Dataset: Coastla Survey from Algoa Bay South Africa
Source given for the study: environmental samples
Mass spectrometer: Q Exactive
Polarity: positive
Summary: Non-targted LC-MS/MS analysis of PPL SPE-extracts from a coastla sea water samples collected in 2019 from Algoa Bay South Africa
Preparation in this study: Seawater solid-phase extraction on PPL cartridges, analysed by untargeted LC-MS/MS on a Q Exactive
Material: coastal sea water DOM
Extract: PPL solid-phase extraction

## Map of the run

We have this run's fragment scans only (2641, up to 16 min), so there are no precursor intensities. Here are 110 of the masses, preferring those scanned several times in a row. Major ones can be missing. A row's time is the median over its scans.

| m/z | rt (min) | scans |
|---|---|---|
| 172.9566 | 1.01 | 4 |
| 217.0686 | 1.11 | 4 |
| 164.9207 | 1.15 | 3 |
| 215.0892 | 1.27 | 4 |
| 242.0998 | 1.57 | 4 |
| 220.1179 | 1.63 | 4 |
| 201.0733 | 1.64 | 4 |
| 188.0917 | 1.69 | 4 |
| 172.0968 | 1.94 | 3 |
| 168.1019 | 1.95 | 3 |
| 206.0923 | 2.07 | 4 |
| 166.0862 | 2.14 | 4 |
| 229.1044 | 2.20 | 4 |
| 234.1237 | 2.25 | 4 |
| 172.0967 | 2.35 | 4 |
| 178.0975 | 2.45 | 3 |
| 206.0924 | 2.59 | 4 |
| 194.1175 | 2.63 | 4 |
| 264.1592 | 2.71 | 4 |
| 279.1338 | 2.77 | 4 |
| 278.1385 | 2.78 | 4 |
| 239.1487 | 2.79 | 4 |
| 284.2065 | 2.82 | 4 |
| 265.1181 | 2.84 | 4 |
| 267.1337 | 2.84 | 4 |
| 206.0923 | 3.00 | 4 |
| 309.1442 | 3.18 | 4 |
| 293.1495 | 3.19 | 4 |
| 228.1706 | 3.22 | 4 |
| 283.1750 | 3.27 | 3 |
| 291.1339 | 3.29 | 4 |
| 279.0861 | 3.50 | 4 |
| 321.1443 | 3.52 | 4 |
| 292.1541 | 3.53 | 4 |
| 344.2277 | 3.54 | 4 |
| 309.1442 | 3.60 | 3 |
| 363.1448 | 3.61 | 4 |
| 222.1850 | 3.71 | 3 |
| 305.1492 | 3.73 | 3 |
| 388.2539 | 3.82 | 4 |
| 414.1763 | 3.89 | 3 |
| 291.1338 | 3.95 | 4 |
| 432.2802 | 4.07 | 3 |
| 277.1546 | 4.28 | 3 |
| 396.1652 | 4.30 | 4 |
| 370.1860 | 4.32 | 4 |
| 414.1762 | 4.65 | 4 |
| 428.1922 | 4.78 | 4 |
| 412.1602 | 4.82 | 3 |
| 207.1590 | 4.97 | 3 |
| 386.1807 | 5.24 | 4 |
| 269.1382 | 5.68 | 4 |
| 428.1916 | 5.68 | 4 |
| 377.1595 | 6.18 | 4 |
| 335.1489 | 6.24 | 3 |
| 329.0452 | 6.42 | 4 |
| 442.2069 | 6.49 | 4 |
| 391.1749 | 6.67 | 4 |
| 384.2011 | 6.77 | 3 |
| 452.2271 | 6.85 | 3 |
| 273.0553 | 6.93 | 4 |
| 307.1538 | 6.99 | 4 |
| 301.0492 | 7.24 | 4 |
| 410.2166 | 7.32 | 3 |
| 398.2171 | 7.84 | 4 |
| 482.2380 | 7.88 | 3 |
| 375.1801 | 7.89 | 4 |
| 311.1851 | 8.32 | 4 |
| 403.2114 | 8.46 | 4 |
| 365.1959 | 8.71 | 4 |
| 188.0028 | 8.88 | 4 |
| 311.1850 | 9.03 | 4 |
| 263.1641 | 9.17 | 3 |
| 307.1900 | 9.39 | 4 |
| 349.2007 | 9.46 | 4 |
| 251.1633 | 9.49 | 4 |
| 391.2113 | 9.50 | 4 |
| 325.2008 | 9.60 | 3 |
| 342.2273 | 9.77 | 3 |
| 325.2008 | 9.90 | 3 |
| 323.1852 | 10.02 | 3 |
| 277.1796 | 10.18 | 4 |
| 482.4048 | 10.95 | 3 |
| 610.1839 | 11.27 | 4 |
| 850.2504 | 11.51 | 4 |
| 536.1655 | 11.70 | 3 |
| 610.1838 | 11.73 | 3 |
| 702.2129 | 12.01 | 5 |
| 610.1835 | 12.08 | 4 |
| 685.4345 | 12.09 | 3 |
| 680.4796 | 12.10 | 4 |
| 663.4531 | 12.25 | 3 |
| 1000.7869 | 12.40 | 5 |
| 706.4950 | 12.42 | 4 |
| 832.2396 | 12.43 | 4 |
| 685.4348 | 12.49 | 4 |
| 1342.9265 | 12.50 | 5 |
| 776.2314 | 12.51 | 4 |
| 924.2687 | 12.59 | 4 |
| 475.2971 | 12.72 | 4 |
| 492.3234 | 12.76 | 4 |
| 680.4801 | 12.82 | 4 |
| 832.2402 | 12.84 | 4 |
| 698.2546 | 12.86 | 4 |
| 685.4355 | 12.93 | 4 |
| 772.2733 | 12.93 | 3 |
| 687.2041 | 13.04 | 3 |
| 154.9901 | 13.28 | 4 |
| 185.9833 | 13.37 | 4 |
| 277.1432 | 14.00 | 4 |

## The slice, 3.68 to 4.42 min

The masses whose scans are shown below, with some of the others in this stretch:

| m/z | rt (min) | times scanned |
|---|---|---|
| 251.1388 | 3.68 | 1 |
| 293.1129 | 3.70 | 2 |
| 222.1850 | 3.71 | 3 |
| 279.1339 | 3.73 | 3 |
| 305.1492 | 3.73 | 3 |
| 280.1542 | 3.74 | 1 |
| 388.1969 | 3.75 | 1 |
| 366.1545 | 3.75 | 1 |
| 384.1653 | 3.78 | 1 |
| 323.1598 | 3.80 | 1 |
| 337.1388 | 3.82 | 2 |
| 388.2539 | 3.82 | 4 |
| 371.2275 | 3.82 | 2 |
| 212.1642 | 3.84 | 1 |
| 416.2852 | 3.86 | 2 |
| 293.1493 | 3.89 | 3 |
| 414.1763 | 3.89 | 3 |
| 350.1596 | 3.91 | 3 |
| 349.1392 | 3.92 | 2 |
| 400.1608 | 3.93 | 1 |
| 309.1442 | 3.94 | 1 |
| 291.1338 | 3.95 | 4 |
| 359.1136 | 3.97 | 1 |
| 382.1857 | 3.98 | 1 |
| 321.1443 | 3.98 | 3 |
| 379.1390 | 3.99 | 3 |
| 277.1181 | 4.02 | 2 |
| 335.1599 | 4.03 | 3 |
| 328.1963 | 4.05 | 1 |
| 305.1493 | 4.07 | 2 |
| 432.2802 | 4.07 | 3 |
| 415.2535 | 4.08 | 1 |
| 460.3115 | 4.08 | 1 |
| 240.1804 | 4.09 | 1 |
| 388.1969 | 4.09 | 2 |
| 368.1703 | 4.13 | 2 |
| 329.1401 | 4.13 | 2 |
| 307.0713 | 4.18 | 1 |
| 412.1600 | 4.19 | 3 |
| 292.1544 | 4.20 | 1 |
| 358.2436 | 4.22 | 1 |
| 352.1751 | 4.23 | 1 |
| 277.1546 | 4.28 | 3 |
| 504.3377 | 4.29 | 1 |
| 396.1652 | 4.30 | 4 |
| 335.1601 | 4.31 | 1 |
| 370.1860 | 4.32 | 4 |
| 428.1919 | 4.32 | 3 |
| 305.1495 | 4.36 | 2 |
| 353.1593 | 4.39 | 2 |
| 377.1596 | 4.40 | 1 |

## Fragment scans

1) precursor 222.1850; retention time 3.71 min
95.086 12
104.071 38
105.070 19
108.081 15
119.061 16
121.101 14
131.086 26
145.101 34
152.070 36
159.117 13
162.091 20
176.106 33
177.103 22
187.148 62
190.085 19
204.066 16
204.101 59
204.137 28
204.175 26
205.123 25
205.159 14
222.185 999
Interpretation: Fragments: 204.175 C14H22N+, 187.148 C14H19+. Composition C14H24NO+; not identified further.

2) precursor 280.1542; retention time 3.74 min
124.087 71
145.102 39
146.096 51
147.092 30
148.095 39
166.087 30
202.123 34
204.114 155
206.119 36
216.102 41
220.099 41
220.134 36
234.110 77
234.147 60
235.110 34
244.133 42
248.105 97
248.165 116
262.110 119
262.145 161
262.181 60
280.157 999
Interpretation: Neutral losses: 2 H2O to 244.133, C2H4O2 to 220.134. Fragments with one fitting formula: 166.087 C9H12NO2+, 147.092 C9H11N2+, 146.096 C10H12N+, 124.087 C6H10N3+.

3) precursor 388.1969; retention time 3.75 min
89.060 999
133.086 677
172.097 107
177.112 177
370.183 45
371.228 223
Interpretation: Tentative composition C18H30NO8+.

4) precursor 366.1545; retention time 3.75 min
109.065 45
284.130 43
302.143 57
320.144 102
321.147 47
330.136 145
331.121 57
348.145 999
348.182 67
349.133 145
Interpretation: Formula candidates: C18H24NO7+, score 0.95. Top candidate: [M+H]+ of C18H23NO7. Assuming C18H24NO7+: fragments: 348.145 C18H22NO6+, 109.065 C7H9O+. Neutral losses: H2O to 348.145.

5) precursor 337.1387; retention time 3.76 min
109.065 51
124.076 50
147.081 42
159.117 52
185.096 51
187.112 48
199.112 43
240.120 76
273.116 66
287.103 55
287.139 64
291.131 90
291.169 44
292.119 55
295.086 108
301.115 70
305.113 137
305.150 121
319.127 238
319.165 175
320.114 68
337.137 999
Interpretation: Neutral losses: CH4O to 305.113. Fragments with one fitting formula: 124.076 C7H10NO+, 109.065 C7H9O+.

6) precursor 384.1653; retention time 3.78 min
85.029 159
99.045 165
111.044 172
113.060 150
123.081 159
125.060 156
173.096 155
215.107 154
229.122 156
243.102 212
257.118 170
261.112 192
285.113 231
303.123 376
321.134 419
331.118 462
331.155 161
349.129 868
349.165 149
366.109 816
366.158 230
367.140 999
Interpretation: Neutral losses: NH3 to 367.140, H2O + NH3 to 349.129. Fragments with one fitting formula: 125.060 C7H9O2+, 113.060 C6H9O2+, 111.044 C6H7O2+, 99.045 C5H7O2+.

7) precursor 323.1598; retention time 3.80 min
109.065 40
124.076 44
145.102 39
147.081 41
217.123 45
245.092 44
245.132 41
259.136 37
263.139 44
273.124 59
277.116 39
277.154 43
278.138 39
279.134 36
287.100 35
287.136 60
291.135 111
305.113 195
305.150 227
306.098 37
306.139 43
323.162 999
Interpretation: Assigned product ions: 305.150 C16H21N2O4+, 291.135 C15H19N2O4+, 273.124 C15H17N2O3+, 124.076 C7H10NO+. Ion C16H23N2O5+, likely [M+H]+ of C16H22N2O5; structure open.

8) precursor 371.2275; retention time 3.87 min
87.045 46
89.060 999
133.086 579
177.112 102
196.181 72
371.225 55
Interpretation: Assigned product ions: 177.112 C8H17O4+, 89.060 C4H9O2+, 87.045 C4H7O2+. Best structure, with high confidence: Octaethylene glycol, OCCOCCOCCOCCOCCOCCOCCOCCO (C16H34O9, [M+H]+). Class: Organooxygen compounds.
Chance of each structure for C16H34O9 [M+H]+:
  Octaethylene glycol, OCCOCCOCCOCCOCCOCCOCCOCCO: 0.91
  other: 0.09

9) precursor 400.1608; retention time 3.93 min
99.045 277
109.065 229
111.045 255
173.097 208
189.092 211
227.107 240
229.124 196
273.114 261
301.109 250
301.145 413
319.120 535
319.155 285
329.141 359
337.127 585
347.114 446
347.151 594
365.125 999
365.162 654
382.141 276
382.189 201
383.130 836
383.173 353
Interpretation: Composition C18H26NO9+; not identified further. This scan alone may not settle the call.

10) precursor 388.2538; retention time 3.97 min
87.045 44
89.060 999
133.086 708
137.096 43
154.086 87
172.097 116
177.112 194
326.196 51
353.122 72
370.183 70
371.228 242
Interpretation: Appears at about the same time as scan 8, and together they fit one molecule, C16H34O9, as [M+H]+ there and [M+NH4]+ here. Fragment formulas: 371.228 C16H35O9+, 89.060 C4H9O2+. Likely Octaethylene glycol, OCCOCCOCCOCCOCCOCCOCCOCCO (C16H34O9, [M+NH4]+). Class: Organooxygen compounds.
Chance of each structure for C16H34O9 [M+NH4]+:
  Octaethylene glycol, OCCOCCOCCOCCOCCOCCOCCOCCO: 0.88
  other: 0.12

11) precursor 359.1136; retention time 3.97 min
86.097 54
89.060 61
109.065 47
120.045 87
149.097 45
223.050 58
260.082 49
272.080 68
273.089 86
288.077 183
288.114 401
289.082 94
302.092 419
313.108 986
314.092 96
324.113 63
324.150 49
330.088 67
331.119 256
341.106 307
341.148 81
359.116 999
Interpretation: Peaks explained: 331.119 C19H15N4O2+, 313.108 C19H13N4O+, 302.092 C18H12N3O2+, 288.114 C18H14N3O+. Ion C20H15N4O3+, likely [M+H]+ of C20H14N4O3; structure open.

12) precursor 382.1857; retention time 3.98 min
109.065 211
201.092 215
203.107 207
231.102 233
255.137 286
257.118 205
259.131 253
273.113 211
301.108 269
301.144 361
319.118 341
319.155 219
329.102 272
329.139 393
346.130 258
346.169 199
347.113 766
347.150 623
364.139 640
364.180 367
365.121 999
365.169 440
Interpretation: Fragment formulas: 347.150 C19H23O6+, 329.139 C19H21O5+. Tentative composition C19H28NO7+.

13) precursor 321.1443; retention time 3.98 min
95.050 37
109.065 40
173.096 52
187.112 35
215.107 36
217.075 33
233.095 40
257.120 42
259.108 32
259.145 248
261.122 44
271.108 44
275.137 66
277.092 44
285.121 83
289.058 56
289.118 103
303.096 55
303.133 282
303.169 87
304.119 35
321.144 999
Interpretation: Ion C16H21N2O5+, likely [M+H]+ of C16H20N2O5; structure open.

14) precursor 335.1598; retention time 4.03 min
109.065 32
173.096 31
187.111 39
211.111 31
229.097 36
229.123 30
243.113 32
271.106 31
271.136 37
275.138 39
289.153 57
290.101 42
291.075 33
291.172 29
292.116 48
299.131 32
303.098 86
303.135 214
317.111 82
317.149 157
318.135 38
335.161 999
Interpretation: Tentative composition C17H23N2O5+.

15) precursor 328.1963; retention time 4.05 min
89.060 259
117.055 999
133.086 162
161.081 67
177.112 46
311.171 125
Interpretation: Assigned ions: 117.055 C5H9O3+, 89.060 C4H9O2+. Tentatively COC(=O)COCCOCCOCCOCCOCCO or a related isomer (C13H26O8, [M+NH4]+).
Chance of each structure for C13H26O8 [M+NH4]+:
  COC(=O)COCCOCCOCCOCCOCCO: 0.24
  other: 0.76

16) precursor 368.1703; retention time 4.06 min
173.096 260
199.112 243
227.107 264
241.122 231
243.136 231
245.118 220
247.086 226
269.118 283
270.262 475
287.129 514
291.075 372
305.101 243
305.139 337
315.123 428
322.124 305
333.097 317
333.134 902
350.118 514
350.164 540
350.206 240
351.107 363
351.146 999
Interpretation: Neutral losses: H2O + NH3 to 333.134.

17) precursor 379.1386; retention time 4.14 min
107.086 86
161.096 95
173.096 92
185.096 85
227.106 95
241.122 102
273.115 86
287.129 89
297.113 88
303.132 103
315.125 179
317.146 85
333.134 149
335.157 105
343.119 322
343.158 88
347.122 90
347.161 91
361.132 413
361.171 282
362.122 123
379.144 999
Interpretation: Neutral losses: CH2O2 to 333.134. Fragments with one fitting formula: 107.086 C8H11+.

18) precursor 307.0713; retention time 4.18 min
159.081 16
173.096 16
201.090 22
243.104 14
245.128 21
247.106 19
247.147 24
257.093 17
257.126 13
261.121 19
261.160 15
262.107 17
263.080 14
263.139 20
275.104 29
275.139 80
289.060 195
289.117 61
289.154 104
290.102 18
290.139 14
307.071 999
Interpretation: Neutral losses: H2O to 289.060.

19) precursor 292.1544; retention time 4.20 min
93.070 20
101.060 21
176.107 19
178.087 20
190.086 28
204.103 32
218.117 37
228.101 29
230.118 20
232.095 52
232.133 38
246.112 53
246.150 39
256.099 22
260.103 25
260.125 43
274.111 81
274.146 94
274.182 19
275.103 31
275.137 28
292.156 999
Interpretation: Neutral losses: CH2O2 to 246.150, C2H6O to 246.112, C2H4O2 to 232.133. Fragments with one fitting formula: 93.070 C7H9+.

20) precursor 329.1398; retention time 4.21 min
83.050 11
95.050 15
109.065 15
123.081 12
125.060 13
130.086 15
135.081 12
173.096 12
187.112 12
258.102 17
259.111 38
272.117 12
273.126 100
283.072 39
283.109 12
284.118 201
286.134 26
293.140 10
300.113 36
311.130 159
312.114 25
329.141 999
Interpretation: Fragment formulas: 311.130 C20H15N4+, 300.113 C19H14N3O+, 286.134 C19H16N3+, 284.118 C19H14N3+. Ion C20H17N4O+, likely [M+H]+ of C20H16N4O; structure open.
Chance of each structure for C20H16N4O [M+H]+:
  O=C1NCCCc2[nH]c3c(ccc4cnc(-c5cccnc5)cc43)c21: 0.06
  O=C1NCCc2c(-c3[nH]c4cccc5c4c3CN5)[nH]c3cccc1c23 (in silico): 0.05
  Cn1ncc2c1CCc1c-2c2c(c3c1[nH]c1ccccc13)CNC2=O: 0.04
  other: 0.85

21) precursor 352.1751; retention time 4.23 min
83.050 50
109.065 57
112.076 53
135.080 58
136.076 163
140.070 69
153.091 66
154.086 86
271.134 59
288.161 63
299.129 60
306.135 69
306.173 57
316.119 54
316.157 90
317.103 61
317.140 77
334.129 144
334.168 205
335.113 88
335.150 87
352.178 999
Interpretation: Neutral losses: NH3 to 335.150, H2O + NH3 to 317.140, C2H6O to 306.135, CH2O2 + H2O to 288.161. Fragments with one fitting formula: 154.086 C8H12NO2+, 153.091 C9H13O2+, 140.070 C7H10NO2+, 136.076 C8H10NO+, 109.065 C7H9O+.

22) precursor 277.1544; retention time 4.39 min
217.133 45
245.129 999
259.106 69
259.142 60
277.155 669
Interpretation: Tentative composition C15H21N2O3+.
Chance of each structure for C15H20N2O3 [M+H]+:
  COC12ONC(c3ccccc3O)C1N1CCC2CC1: 0.18
  other: 0.82

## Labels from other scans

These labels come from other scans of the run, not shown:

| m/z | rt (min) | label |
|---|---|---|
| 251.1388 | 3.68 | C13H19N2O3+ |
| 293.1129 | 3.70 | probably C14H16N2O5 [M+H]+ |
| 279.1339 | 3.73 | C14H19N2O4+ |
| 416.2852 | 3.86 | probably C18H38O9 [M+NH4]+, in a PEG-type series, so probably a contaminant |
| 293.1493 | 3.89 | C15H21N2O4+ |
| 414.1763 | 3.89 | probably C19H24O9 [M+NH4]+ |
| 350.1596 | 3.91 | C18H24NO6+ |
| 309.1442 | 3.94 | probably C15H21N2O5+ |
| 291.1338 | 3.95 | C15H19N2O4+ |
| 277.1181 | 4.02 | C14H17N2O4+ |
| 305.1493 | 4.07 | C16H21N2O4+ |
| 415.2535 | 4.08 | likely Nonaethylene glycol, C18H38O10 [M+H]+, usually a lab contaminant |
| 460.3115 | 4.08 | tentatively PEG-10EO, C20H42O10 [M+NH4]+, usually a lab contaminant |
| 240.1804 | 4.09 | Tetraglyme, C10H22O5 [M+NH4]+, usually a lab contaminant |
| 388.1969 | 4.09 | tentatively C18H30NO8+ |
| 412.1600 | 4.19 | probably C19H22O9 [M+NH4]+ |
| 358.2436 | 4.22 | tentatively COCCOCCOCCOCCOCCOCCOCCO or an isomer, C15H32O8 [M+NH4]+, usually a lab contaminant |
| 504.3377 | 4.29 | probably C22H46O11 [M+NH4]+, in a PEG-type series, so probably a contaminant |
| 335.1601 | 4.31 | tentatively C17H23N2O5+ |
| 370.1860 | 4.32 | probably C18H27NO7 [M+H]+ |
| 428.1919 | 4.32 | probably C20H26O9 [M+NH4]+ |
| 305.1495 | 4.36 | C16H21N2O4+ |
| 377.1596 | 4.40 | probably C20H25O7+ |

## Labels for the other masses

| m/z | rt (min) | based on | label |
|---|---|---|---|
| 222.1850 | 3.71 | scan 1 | probably C14H24NO+ |
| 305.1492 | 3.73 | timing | probably [M+H-H2O]+ of the molecule that gives 323.1598 (C16H22N2O5) |
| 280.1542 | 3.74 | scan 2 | unknown |
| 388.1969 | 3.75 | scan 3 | tentatively C18H30NO8+ |
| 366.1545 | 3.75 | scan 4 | unknown |
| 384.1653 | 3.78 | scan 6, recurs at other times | unknown (perhaps background, or a peak's tail) |
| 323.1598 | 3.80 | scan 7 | probably C16H22N2O5 [M+H]+ |
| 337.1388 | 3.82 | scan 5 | unknown |
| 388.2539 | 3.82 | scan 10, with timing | probably [M+NH4]+ of the molecule that gives 371.2275 (Octaethylene glycol), usually a lab contaminant |
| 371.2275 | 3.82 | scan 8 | Octaethylene glycol, C16H34O9 [M+H]+, usually a lab contaminant |
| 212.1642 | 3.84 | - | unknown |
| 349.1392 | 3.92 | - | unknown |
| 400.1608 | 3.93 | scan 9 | probably C18H26NO9+ |
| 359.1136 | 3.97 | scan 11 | probably C20H14N4O3 [M+H]+ |
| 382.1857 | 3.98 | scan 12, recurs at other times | tentatively C19H28NO7+ (perhaps background, or a peak's tail) |
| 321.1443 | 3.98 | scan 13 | probably C16H20N2O5 [M+H]+ |
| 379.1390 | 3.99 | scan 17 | unknown |
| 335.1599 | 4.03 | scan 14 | tentatively C17H23N2O5+ |
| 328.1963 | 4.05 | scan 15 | tentatively COC(=O)COCCOCCOCCOCCOCCO or an isomer, C13H26O8 [M+NH4]+, usually a lab contaminant |
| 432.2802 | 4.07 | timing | probably [M+NH4]+ of the molecule that gives 415.2535 (likely Nonaethylene glycol), usually a lab contaminant |
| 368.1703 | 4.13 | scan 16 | unknown |
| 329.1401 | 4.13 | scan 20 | probably C20H16N4O [M+H]+ |
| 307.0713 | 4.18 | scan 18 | unknown |
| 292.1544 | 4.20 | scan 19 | unknown |
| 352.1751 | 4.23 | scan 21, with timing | probably [M+H-H2O]+ of the molecule that gives 370.1860 (C18H27NO7) |
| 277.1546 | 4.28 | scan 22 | tentatively C15H21N2O3+ |
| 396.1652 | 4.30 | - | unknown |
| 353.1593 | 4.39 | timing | probably [M+H-NH3]+ of the molecule that gives 370.1860 (C18H27NO7) |

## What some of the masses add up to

- At 3.80 min, 2 masses probably come from one molecule, C16H22N2O5: 323.1598 [M+H]+ and 305.1492 [M+H-H2O]+.
- At 3.82 min, 2 masses probably come from one molecule, Octaethylene glycol (C16H34O9), usually a lab contaminant: 371.2275 [M+H]+ and 388.2539 [M+NH4]+.
- At 4.08 min, 2 masses probably come from one molecule, likely Nonaethylene glycol (C18H38O10), usually a lab contaminant: 415.2535 [M+H]+ and 432.2802 [M+NH4]+.
- At 4.32 min, 3 masses probably come from one molecule, C18H27NO7: 370.1860 [M+H]+, 352.1751 [M+H-H2O]+ and 353.1593 [M+H-NH3]+.